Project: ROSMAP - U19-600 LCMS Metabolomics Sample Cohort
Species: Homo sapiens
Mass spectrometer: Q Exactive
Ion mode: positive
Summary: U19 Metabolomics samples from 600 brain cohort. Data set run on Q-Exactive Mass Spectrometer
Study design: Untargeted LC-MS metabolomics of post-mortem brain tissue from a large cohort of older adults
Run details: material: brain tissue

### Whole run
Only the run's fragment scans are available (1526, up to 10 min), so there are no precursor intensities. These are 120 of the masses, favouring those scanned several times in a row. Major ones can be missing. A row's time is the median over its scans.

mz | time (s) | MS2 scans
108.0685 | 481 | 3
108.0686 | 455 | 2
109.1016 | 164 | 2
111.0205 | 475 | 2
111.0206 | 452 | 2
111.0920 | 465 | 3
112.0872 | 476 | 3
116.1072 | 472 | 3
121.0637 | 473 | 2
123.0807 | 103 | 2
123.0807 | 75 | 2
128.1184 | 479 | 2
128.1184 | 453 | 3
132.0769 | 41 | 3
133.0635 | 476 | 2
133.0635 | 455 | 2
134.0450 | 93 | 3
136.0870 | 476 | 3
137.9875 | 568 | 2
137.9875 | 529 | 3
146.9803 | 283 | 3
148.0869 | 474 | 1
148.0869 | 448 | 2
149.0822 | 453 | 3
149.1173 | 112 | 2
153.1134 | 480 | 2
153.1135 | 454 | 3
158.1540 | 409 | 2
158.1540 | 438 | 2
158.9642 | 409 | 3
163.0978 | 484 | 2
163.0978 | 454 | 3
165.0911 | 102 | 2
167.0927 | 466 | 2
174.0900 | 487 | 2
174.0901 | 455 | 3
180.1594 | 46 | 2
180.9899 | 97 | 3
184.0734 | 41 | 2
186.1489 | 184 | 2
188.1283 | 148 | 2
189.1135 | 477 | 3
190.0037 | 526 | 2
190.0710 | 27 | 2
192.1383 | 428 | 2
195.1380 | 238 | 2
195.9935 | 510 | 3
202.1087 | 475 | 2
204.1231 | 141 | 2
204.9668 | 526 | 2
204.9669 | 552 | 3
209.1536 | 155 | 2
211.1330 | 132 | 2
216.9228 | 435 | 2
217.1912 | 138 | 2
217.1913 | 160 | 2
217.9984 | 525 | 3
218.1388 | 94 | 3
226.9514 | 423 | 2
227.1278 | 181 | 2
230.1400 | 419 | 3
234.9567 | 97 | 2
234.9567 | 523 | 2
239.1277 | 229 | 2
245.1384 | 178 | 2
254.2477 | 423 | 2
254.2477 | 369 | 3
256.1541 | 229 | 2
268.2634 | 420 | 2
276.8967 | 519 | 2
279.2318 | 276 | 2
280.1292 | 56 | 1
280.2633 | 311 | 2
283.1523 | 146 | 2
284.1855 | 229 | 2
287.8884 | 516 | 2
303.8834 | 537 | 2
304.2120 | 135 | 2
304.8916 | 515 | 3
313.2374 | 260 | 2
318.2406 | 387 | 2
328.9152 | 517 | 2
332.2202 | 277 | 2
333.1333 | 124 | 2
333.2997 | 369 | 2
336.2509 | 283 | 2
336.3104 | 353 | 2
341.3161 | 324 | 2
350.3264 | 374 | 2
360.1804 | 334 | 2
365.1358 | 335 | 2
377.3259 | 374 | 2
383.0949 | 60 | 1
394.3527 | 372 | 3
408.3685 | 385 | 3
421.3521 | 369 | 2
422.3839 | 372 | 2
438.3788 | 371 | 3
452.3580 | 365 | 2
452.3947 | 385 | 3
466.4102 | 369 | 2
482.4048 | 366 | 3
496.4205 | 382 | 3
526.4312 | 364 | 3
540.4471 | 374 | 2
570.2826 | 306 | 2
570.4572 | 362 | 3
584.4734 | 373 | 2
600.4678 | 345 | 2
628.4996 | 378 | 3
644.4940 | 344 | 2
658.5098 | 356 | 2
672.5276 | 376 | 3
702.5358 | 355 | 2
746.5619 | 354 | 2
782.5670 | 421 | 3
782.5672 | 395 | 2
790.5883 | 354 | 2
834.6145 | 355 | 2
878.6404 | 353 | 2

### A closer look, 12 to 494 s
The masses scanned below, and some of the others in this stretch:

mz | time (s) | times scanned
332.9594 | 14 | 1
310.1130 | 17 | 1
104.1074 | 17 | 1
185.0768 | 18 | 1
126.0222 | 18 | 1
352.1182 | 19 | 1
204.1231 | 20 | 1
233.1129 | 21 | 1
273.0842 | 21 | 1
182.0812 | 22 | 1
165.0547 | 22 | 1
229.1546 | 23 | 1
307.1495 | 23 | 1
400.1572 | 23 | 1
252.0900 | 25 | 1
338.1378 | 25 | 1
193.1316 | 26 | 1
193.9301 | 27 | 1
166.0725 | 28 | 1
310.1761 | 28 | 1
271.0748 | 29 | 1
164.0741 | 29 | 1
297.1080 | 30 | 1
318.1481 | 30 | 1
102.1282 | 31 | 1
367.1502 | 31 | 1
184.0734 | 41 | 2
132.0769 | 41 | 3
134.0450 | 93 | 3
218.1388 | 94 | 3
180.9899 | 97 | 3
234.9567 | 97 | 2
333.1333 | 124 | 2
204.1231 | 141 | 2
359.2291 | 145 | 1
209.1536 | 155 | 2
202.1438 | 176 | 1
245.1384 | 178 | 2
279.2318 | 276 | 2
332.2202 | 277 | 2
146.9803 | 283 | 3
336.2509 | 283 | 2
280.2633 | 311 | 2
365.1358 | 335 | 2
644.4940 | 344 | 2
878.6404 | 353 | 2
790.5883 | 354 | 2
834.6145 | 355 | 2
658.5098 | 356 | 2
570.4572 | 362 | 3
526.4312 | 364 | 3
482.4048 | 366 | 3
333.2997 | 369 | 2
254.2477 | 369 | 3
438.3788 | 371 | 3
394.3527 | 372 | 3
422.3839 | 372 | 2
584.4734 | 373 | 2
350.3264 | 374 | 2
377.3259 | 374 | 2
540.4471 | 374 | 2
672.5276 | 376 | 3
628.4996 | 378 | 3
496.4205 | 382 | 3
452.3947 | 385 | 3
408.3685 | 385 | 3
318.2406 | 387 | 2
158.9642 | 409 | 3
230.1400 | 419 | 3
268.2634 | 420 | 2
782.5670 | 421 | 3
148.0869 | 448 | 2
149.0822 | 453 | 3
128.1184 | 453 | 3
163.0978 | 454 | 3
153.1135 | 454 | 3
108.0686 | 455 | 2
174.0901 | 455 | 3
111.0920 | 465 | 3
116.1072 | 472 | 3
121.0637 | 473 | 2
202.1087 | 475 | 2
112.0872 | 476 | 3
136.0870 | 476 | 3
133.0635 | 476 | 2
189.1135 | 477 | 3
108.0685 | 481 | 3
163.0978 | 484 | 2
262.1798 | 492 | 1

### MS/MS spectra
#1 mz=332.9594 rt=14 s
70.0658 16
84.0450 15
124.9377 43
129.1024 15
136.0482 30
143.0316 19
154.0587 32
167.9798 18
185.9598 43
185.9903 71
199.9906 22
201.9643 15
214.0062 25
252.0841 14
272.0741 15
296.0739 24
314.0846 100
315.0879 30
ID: Small ions: 129.1024 C6H13N2O+, 84.0450 C4H6NO+. No formula scored well. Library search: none.

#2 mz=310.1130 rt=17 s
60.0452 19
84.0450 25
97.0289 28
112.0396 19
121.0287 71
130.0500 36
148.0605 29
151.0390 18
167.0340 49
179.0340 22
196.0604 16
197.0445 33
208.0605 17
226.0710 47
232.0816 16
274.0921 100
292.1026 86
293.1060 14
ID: [M+H]+ of C11H19NO9; best candidate, uncertain: N-acetylneuraminate, CC(=O)NC1C(O)CC(O)(C(=O)O)OC1C(O)C(O)CO. (p = 0.63). Class: Organooxygen compounds.
Peak formulas, by exact mass:
- 60.0452 C2H6NO+
- 84.0450 C4H6NO+
- 97.0289 C5H5O2+
- 112.0396 C5H6NO2+
- 121.0287 C7H5O2+
- 130.0500 C5H8NO3+
- 148.0605 C5H10NO4+
- 151.0390 C8H7O3+
- 167.0340 C8H7O4+
- 179.0340 C9H7O4+
- 196.0604 C9H10NO4+
- 197.0445 C9H9O5+
- 208.0605 C10H10NO4+
- 226.0710 C10H12NO5+
- 232.0816 C9H14NO6+
- 274.0921 C11H16NO7+
- 292.1026 C11H18NO8+
Structure candidates for C11H19NO9 [M+H]+, most likely first:
- N-acetylneuraminate, CC(=O)NC1C(O)CC(O)(C(=O)O)OC1C(O)C(O)CO 63%
- Aceneuramic acid, CC(=O)NC(C(O)CC(=O)C(=O)O)C(O)C(O)C(O)CO 8%
- CC(=O)NC(C(O)C(O)CO)C1OC(O)(C(=O)O)CC1O 4%
- CC(=O)NC1C(O)CC2(OC1C(O)C(O)CO)OC2(O)O 3%
- other 22%

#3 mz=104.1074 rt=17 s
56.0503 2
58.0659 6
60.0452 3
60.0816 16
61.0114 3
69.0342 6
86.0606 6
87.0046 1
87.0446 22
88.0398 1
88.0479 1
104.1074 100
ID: The ion is C5H14NO+.

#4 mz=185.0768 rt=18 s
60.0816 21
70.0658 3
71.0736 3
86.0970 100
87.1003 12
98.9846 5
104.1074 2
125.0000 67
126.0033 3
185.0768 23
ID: Best structure, with high confidence: Phosphocholine, C[N+](C)(C)CCOP(=O)([O-])O (C5H15NO4P, [M]+). What was isolated is the M+1 isotope of that ion. (p = 0.90)

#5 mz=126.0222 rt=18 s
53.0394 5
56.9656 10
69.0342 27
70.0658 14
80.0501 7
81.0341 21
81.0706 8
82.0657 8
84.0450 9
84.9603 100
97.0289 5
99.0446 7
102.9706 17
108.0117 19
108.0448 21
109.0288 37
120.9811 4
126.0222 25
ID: Tentative composition C2H8NO3S+. Much of the strong signal is not assigned to this ion.

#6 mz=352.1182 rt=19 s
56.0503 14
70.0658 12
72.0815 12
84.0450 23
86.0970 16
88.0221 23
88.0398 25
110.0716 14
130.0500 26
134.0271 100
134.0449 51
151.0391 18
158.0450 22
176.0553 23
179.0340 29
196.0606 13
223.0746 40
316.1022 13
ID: Likely formula C12H21N3O7S ([M+H]+, ion C12H22N3O7S+). (p = 0.92). Class: Carboxylic acids and derivatives.
Peak formulas, by exact mass:
- 56.0503 C3H6N+
- 70.0658 C4H8N+
- 72.0815 C4H10N+
- 84.0450 C4H6NO+
- 86.0970 C5H12N+
- 88.0221 C3H6NS+
- 88.0398 C3H6NO2+
- 110.0716 C5H8N3+
- 130.0500 C5H8NO3+
- 134.0271 C4H8NO2S+
- 134.0449 C4H8NO4+
- 151.0391 C8H7O3+
- 158.0450 C6H8NO4+
- 176.0553 C6H10NO5+
- 179.0340 C9H7O4+
- 196.0606 C9H10NO4+
- 223.0746 C7H15N2O4S+
Structure candidates for C12H21N3O7S [M+H]+, most likely first:
- NC(CCC(=O)NC(CCSCC(N)C(=O)O)C(=O)O)C(=O)O (in silico) 12%
- other 88%

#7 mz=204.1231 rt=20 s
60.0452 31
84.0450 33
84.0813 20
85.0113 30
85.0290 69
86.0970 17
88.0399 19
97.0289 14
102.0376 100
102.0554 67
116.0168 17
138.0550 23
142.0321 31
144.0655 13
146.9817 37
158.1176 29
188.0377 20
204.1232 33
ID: The ion is C9H18NO4+. This scan alone may not settle the call. (p = 0.97).
Peak formulas, by exact mass:
- 60.0452 C2H6NO+
- 84.0450 C4H6NO+
- 84.0813 C5H10N+
- 85.0290 C4H5O2+
- 86.0970 C5H12N+
- 88.0399 C3H6NO2+
- 97.0289 C5H5O2+
- 102.0554 C4H8NO2+
- 138.0550 C7H8NO2+
- 144.0655 C6H10NO3+
- 158.1176 C8H16NO2+
- 204.1232 C9H18NO4+ precursor

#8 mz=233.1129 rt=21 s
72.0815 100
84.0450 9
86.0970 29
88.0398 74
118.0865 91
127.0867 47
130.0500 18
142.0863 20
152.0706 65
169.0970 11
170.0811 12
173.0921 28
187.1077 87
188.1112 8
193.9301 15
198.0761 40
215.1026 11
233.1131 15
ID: Likely formula C9H16N2O5 ([M+H]+, ion C9H17N2O5+). (p = 0.98). Class: Carboxylic acids and derivatives.
Peak formulas, by exact mass:
- 72.0815 C4H10N+
- 84.0450 C4H6NO+
- 86.0970 C5H12N+
- 88.0398 C3H6NO2+
- 118.0865 C5H12NO2+
- 127.0867 C6H11N2O+
- 130.0500 C5H8NO3+
- 142.0863 C7H12NO2+
- 152.0706 C8H10NO2+
- 169.0970 C8H13N2O2+
- 170.0811 C8H12NO3+
- 173.0921 C7H13N2O3+
- 187.1077 C8H15N2O3+
- 198.0761 C9H12NO4+
- 215.1026 C9H15N2O4+
- 233.1131 C9H17N2O5+ precursor

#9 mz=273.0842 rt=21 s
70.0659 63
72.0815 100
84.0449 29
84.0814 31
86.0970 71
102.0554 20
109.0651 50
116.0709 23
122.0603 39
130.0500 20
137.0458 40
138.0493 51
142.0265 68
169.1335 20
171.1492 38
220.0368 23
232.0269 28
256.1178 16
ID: Tentative composition C10H9N8O2+. The call may need more than this one scan. Much of the strong signal is not assigned to this ion.

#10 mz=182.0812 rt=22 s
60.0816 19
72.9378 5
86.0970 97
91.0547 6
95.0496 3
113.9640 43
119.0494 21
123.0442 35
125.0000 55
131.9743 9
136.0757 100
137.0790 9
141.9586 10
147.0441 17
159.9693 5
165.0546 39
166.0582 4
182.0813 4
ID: [M+H]+ of C9H11NO3, probably Tyrosine, NC(Cc1ccc(O)cc1)C(=O)O.

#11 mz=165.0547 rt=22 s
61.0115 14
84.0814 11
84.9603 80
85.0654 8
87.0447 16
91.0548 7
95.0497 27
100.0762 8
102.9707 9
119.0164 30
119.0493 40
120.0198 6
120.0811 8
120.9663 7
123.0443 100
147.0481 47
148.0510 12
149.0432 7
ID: Comes out with scan 10, and together they fit one molecule, C9H11NO3, as [M+H]+ there and [M+H-NH3]+ here. Going by this scan only: Losses from the precursor: C2H2O to 123.0443, CH2O2 to 119.0493. Small ions: 123.0443 C7H7O2+, 100.0762 C5H10NO+, 95.0497 C6H7O+, 91.0548 C7H7+, 87.0447 C4H7O2+, 85.0654 C5H9O+. No formula scored well. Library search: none.

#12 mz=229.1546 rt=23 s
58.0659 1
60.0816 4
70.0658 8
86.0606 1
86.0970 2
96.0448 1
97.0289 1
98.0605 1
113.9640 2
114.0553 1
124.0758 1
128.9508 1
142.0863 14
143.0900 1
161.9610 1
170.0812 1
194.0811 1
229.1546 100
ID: [M]+ of C11H21N2O3, probably Tmap, CC(C(=O)N1CCCC1C(=O)[O-])[N+](C)(C)C. (p = 0.79).
Peak formulas, by exact mass:
- 58.0659 C3H8N+
- 60.0816 C3H10N+ protonated trimethylamine
- 70.0658 C4H8N+ pyrrolinium (proline/pyrrolidine immonium)
- 86.0606 C4H8NO+
- 86.0970 C5H12N+
- 96.0448 C5H6NO+
- 97.0289 C5H5O2+
- 98.0605 C5H8NO+
- 114.0553 C5H8NO2+
- 124.0758 C7H10NO+
- 142.0863 C7H12NO2+
- 170.0812 C8H12NO3+
- 229.1546 C11H21N2O3+ precursor
Structure candidates for C11H20N2O3 [M]+, most likely first:
- Tmap, CC(C(=O)N1CCCC1C(=O)[O-])[N+](C)(C)C 79%
- other 21%

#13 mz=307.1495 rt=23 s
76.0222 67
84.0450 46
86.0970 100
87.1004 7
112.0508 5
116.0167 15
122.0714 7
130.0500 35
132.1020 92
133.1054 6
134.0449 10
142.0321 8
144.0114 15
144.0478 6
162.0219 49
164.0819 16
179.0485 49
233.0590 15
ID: Small ions: 164.0819 C8H10N3O+, 132.1020 C6H14NO2+, 130.0500 C5H8NO3+, 122.0714 C6H8N3+, 86.0970 C5H12N+, 84.0450 C4H6NO+. No formula scored well. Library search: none.

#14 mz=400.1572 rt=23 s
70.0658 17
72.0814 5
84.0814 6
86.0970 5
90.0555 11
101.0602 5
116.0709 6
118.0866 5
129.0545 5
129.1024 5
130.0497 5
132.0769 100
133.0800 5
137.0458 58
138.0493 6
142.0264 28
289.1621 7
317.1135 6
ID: Small ions: 137.0458 C5H5N4O+, 129.1024 C6H13N2O+, 116.0709 C5H10NO2+, 90.0555 C3H8NO2+, 84.0814 C5H10N+. No formula scored well. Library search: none.

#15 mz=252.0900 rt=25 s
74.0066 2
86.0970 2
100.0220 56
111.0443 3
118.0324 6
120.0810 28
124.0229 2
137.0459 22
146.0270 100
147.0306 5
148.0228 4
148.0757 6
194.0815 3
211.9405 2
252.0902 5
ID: Candidate ion formulas, none certain: C9H18NO5S+, score 0.74. Top candidate: [M+H]+ of C9H17NO5S. Under C9H18NO5S+: fragment formulas: 148.0757 C9H10NO+, 148.0228 C8H6NS+, 146.0270 C5H8NO2S+, 120.0810 C8H10N+, 118.0324 C4H8NOS+, 100.0220 C4H6NS+. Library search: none.

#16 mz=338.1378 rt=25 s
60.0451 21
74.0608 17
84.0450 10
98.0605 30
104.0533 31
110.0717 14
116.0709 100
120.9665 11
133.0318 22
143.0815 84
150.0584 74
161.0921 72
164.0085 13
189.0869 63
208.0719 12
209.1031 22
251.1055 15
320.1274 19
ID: Tentatively Ser-Thr-Met, CSCCC(NC(=O)C(NC(=O)C(N)CO)C(C)O)C(=O)O or a related isomer (C12H23N3O6S, [M+H]+). (p = 0.52). Class: Carboxylic acids and derivatives.
Peak formulas, by exact mass:
- 60.0451 C2H6NO+
- 74.0608 C3H8NO+
- 84.0450 C4H6NO+
- 98.0605 C5H8NO+
- 104.0533 C4H10NS+
- 110.0717 C5H8N3+
- 116.0709 C5H10NO2+
- 133.0318 C5H9O2S+
- 143.0815 C6H11N2O2+
- 150.0584 C5H12NO2S+
- 161.0921 C6H13N2O3+
- 189.0869 C7H13N2O4+
- 208.0719 C9H10N3O3+
- 209.1031 C8H17O6+
- 320.1274 C12H22N3O5S+
Structure candidates for C12H23N3O6S [M+H]+, most likely first:
- Ser-Thr-Met, CSCCC(NC(=O)C(NC(=O)C(N)CO)C(C)O)C(=O)O 41%
- other 59%

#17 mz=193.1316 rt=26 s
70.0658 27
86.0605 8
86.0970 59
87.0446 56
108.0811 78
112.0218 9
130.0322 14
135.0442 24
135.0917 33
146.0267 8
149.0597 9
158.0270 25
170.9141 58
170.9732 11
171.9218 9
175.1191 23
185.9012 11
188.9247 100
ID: Small ions: 135.0917 C8H11N2+, 86.0970 C5H12N+, 86.0605 C4H8NO+. No formula scored well. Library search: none.

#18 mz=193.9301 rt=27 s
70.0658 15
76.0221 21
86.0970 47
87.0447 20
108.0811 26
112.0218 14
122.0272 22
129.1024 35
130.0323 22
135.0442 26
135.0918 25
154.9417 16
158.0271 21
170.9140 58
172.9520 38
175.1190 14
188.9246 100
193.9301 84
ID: Likely iron adduct ion: FeC3H5NO3Cl+. This scan alone may not settle the call. (p = 0.90)

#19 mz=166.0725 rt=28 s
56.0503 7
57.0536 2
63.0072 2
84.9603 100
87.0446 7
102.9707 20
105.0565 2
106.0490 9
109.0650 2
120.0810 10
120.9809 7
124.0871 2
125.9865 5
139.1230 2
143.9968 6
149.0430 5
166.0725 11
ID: Tentative composition C6H8N5O+. The call may need more than this one scan. Much of the strong signal is not assigned to this ion.

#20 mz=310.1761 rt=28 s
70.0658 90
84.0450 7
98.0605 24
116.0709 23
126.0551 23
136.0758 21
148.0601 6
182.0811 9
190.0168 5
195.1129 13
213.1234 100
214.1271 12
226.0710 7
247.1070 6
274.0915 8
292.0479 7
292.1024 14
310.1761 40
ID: [M+H]+ of C15H23N3O4; probably Pro-Pro-Pro, O=C(O)C1CCCN1C(=O)C1CCCN1C(=O)C1CCCN1 or a near isomer. (p = 0.71). Class: Polypeptides.
Peak formulas, by exact mass:
- 70.0658 C4H8N+
- 84.0450 C4H6NO+
- 98.0605 C5H8NO+
- 116.0709 C5H10NO2+
- 126.0551 C6H8NO2+
- 136.0758 C8H10NO+
- 148.0601 C5H10NO4+
- 182.0811 C9H12NO3+
- 195.1129 C10H15N2O2+
- 213.1234 C10H17N2O3+
- 310.1761 C15H24N3O4+ precursor

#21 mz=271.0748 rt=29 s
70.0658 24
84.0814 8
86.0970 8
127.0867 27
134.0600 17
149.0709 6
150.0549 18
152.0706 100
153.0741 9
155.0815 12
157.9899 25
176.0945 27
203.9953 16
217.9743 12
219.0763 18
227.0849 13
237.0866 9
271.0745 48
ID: Likely formula C11H14N2O4S ([M+H]+, ion C11H15N2O4S+). (p = 0.76).
Peak formulas, by exact mass:
- 70.0658 C4H8N+
- 84.0814 C5H10N+
- 86.0970 C5H12N+
- 127.0867 C6H11N2O+
- 134.0600 C8H8NO+
- 149.0709 C8H9N2O+
- 150.0549 C8H8NO2+
- 152.0706 C8H10NO2+
- 155.0815 C7H11N2O2+
- 176.0945 C10H12N2O+•
- 219.0763 C11H11N2O3+
- 227.0849 C10H15N2O2S+
- 237.0866 C11H13N2O4+
- 271.0745 C11H15N2O4S+ precursor
Structure candidates for C11H14N2O4S [M+H]+, most likely first:
- Cc1ncc(CO)c(C2NC(C(=O)O)CS2)c1O 23%
- Cc1ncc(CO)c(C=NC(CS)C(=O)O)c1O (in silico) 4%
- other 73%

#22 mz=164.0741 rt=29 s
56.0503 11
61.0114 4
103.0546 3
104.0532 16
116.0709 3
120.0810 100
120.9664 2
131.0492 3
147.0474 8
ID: The ion is C6H14NO2S+.

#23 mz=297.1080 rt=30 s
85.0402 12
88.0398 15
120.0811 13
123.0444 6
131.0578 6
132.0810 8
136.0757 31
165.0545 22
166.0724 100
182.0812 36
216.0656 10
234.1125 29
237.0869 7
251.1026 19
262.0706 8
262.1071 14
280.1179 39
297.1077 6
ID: Tentatively Aspartyltyrosine, NC(CC(=O)O)C(=O)NC(Cc1ccc(O)cc1)C(=O)O or a related isomer (C13H16N2O6, [M+H]+). (p = 0.60). Class: Carboxylic acids and derivatives.
Peak formulas, by exact mass:
- 85.0402 C3H5N2O+
- 88.0398 C3H6NO2+
- 120.0811 C8H10N+
- 123.0444 C7H7O2+
- 132.0810 C9H10N+
- 136.0757 C8H10NO+
- 165.0545 C9H9O3+
- 166.0724 C5H12NO5+
- 182.0812 C9H12NO3+
- 216.0656 C12H10NO3+
- 237.0869 C11H13N2O4+
- 251.1026 C12H15N2O4+
- 297.1077 C13H17N2O6+ precursor

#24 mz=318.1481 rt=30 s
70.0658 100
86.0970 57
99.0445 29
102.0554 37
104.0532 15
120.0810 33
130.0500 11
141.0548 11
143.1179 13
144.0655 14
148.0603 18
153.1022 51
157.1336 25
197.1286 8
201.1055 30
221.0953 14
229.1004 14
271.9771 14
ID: Tentatively Pro-Met-Ala, CSCCC(NC(=O)C1CCCN1)C(=O)NC(C)C(=O)O or a related isomer (C13H23N3O4S, [M+H]+). (p = 0.61). Class: Carboxylic acids and derivatives.
Peak formulas, by exact mass:
- 70.0658 C4H8N+
- 86.0970 C5H12N+
- 99.0445 C5H7O2+
- 102.0554 C4H8NO2+
- 104.0532 C4H10NS+
- 120.0810 C8H10N+
- 130.0500 C5H8NO3+
- 141.0548 C7H9O3+
- 143.1179 C7H15N2O+
- 144.0655 C6H10NO3+
- 148.0603 C5H10NO4+
- 153.1022 C8H13N2O+
- 157.1336 C8H17N2O+
- 197.1286 C10H17N2O2+
- 201.1055 C9H17N2OS+
- 221.0953 C8H17N2O3S+
- 229.1004 C10H17N2O2S+

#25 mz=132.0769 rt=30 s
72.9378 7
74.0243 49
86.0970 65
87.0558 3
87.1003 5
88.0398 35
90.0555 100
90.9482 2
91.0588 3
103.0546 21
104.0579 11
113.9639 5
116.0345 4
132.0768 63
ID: [M+H]+ of C4H9N3O2, probably Creatine, CN(CC(=O)O)C(=N)N. (p = 0.85). Class: Carboxylic acids and derivatives.
Peak formulas, by exact mass:
- 74.0243 C2H4NO2+
- 88.0398 C3H6NO2+
- 90.0555 C3H8NO2+
- 132.0768 C4H10N3O2+ precursor
Structure candidates for C4H9N3O2 [M+H]+, most likely first:
- Creatine, CN(CC(=O)O)C(=N)N 85%
- other 15%

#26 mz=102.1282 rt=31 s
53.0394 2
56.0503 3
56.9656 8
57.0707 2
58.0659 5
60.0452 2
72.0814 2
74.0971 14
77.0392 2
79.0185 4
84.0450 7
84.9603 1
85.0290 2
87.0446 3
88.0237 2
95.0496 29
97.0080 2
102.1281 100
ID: Losses from the precursor: C2H4 to 74.0971. No formula scored well. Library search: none.

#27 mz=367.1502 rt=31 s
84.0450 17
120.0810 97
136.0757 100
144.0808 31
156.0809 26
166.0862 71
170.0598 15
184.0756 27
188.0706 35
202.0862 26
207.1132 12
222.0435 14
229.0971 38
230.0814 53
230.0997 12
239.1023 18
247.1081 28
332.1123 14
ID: Likely formula C17H22N2O7 ([M+H]+, ion C17H23N2O7+). (p = 0.78).
Peak formulas, by exact mass:
- 84.0450 C4H6NO+
- 120.0810 C8H10N+
- 136.0757 C8H10NO+
- 144.0808 C10H10N+
- 156.0809 C11H10N+
- 166.0862 C9H12NO2+
- 170.0598 C11H8NO+
- 184.0756 C12H10NO+
- 188.0706 C11H10NO2+
- 202.0862 C12H12NO2+
- 207.1132 C11H15N2O2+
- 229.0971 C13H13N2O2+
- 230.0814 C13H12NO3+
- 239.1023 C11H15N2O4+
- 247.1081 C13H15N2O3+
Structure candidates for C17H22N2O7 [M+H]+, most likely first:
- Tryptophan 2-C-mannoside, NC(Cc1c(C2OC(CO)C(O)C(O)C2O)[nH]c2ccccc12)C(=O)O 28%
- 1-beta-D-Glucopyranosyl-L-tryptophan, NC(Cc1cn(C2OC(CO)C(O)C(O)C2O)c2ccccc12)C(=O)O 7%
- other 65%

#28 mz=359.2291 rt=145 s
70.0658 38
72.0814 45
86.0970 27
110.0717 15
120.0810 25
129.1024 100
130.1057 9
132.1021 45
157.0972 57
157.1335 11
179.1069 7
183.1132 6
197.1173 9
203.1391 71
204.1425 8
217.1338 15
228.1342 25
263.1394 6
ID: Likely formula C16H30N4O5 ([M+H]+, ion C16H31N4O5+). (p = 0.95). Class: Polypeptides.
Peak formulas, by exact mass:
- 70.0658 C4H8N+
- 72.0814 C4H10N+
- 86.0970 C5H12N+
- 110.0717 C5H8N3+
- 120.0810 C8H10N+
- 129.1024 C6H13N2O+
- 132.1021 C6H14NO2+
- 157.0972 C7H13N2O2+
- 157.1335 C8H17N2O+
- 179.1069 C11H15O2+
- 183.1132 C9H15N2O2+
- 197.1173 C11H17O3+
- 203.1391 C9H19N2O3+
- 217.1338 C13H17N2O+
- 228.1342 C10H18N3O3+
- 263.1394 C14H19N2O3+
Structure candidates for C16H30N4O5 [M+H]+, most likely first:
- CCC(C)C(NC(=O)C(C)NC(=O)C(NC(=O)CN)C(C)C)C(=O)O (in silico) 13%
- other 87%

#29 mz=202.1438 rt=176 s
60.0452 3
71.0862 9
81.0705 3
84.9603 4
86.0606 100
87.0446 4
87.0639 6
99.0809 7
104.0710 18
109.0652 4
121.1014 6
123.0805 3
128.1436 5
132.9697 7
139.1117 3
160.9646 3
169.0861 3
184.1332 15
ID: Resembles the [M+H]+ spectrum of GABA-C5:0 (CCCCC(=O)NCCCC(=O)O, m/z 188.1281); the precursor differs by +CH2. So [M+H]+ of C10H19NO3. The scaffold is a hypothesis.
Peak formulas, by exact mass:
- 71.0862 C5H11+
- 86.0606 C4H8NO+
- 87.0446 C4H7O2+
- 99.0809 C6H11O+
- 104.0710 C4H10NO2+
- 139.1117 C9H15O+
- 184.1332 C10H18NO2+

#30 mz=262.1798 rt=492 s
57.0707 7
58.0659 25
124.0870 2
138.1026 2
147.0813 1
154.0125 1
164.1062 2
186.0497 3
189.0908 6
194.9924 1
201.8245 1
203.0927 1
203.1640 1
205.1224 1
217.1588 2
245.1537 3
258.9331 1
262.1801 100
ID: The ion is C16H24NO2+. (p = 1.00).
Peak formulas, by exact mass:
- 57.0707 C4H9+
- 58.0659 C3H8N+
- 147.0813 C10H11O+
- 189.0908 C12H13O2+
- 205.1224 C13H17O2+
- 217.1588 C15H21O+
- 245.1537 C16H21O2+
- 262.1801 C16H24NO2+ precursor

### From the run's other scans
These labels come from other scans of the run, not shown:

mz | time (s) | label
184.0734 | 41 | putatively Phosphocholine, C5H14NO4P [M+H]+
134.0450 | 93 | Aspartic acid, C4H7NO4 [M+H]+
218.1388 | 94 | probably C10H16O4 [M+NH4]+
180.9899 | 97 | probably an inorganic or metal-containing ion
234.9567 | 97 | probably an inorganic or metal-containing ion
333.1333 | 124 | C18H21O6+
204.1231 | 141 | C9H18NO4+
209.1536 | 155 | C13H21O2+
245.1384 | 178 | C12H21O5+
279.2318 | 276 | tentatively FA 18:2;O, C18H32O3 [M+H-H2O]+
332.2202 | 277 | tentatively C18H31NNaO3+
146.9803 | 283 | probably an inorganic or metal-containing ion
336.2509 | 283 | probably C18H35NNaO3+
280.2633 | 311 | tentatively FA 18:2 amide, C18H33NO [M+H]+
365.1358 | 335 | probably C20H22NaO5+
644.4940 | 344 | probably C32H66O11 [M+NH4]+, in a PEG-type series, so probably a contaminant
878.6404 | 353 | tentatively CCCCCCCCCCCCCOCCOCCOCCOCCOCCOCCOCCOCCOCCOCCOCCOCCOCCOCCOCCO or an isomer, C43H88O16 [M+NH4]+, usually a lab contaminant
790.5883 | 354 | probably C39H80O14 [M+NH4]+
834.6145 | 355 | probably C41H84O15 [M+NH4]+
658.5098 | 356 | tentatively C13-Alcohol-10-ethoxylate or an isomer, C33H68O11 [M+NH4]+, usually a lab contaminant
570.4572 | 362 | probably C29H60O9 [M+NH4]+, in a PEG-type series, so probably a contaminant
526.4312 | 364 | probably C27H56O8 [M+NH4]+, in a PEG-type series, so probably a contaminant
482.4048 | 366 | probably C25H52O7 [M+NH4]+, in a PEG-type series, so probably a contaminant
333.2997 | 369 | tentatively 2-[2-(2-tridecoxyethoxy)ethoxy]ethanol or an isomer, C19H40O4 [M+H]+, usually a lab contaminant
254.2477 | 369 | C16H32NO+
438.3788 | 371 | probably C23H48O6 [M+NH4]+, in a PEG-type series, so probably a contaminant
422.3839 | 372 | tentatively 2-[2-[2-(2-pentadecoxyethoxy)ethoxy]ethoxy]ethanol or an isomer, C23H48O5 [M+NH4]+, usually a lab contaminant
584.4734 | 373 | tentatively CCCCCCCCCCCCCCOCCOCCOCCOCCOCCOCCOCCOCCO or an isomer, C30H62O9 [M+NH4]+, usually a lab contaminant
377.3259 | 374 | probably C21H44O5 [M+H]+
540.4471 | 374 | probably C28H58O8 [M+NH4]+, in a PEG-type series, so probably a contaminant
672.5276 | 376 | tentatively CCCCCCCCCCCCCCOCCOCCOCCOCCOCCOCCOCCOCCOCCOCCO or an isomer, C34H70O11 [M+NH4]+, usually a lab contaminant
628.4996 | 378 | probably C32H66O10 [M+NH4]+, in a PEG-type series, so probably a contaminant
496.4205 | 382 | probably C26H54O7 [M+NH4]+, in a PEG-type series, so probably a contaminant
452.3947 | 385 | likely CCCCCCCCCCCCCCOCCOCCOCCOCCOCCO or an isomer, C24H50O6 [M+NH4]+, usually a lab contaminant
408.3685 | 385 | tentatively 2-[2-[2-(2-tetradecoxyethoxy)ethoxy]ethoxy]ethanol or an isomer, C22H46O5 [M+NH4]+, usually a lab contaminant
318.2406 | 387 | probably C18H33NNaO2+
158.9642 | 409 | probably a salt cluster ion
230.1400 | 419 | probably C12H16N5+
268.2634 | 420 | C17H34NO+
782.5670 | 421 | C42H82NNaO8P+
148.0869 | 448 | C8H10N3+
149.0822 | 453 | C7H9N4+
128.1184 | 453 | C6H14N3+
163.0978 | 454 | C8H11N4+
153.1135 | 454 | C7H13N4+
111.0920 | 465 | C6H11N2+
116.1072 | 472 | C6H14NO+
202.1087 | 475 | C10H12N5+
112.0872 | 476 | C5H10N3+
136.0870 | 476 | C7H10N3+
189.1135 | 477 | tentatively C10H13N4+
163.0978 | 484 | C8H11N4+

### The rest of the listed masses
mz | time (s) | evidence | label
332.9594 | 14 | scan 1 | unassigned
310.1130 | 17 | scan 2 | tentatively N-acetylneuraminate, C11H19NO9 [M+H]+
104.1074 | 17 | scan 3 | probably C5H14NO+
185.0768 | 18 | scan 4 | perhaps an isotope peak of C5H15NO4P+
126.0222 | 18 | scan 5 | tentatively C2H8NO3S+ (the spectrum may be mixed)
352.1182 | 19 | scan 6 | probably C12H21N3O7S [M+H]+
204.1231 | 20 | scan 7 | probably C9H18NO4+
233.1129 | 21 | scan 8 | probably C9H16N2O5 [M+H]+
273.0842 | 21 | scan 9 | tentatively C10H9N8O2+ (the spectrum may be mixed)
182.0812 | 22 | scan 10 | likely Tyrosine, C9H11NO3 [M+H]+
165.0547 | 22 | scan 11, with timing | probably [M+H-NH3]+ of the molecule that gives 182.0812 (likely Tyrosine)
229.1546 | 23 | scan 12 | likely Tmap, C11H21N2O3 [M]+
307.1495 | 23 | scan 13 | unassigned
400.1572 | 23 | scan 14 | unassigned
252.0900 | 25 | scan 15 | unassigned
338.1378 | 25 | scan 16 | tentatively Ser-Thr-Met or an isomer, C12H23N3O6S [M+H]+
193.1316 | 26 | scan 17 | unassigned
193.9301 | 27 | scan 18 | probably an iron adduct ion
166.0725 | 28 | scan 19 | tentatively C6H8N5O+ (the spectrum may be mixed)
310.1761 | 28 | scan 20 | likely Pro-Pro-Pro or an isomer, C15H23N3O4 [M+H]+
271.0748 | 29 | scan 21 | probably C11H14N2O4S [M+H]+
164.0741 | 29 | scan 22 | probably C6H14NO2S+
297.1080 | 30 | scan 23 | tentatively Aspartyltyrosine or an isomer, C13H16N2O6 [M+H]+
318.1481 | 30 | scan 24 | tentatively Pro-Met-Ala or an isomer, C13H23N3O4S [M+H]+
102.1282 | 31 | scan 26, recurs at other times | unassigned (perhaps background, or a peak's tail)
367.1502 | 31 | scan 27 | probably C17H22N2O7 [M+H]+
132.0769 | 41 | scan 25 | likely Creatine, C4H9N3O2 [M+H]+
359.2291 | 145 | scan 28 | probably C16H30N4O5 [M+H]+
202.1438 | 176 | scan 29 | probably C10H19NO3 [M+H]+
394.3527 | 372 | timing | probably [M+NH4]+ of the molecule that gives 377.3259 (C21H44O5)
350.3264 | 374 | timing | probably [M+NH4]+ of the molecule that gives 333.2997 (tentatively 2-[2-(2-tridecoxyethoxy)ethoxy]ethanol or an isomer), usually a lab contaminant
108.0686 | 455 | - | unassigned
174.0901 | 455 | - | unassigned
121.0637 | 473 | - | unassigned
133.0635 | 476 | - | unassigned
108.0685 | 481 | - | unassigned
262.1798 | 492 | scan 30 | C16H24NO2+

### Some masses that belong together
- At 22 s, 2 masses probably come from one molecule, likely Tyrosine (C9H11NO3): 182.0812 [M+H]+ and 165.0547 [M+H-NH3]+.
- At 369 s, 2 masses probably come from one molecule, tentatively 2-[2-(2-tridecoxyethoxy)ethoxy]ethanol or an isomer (C19H40O4), usually a lab contaminant: 333.2997 [M+H]+ and 350.3264 [M+NH4]+.
- At 374 s, 2 masses probably come from one molecule, C21H44O5: 377.3259 [M+H]+ and 394.3527 [M+NH4]+.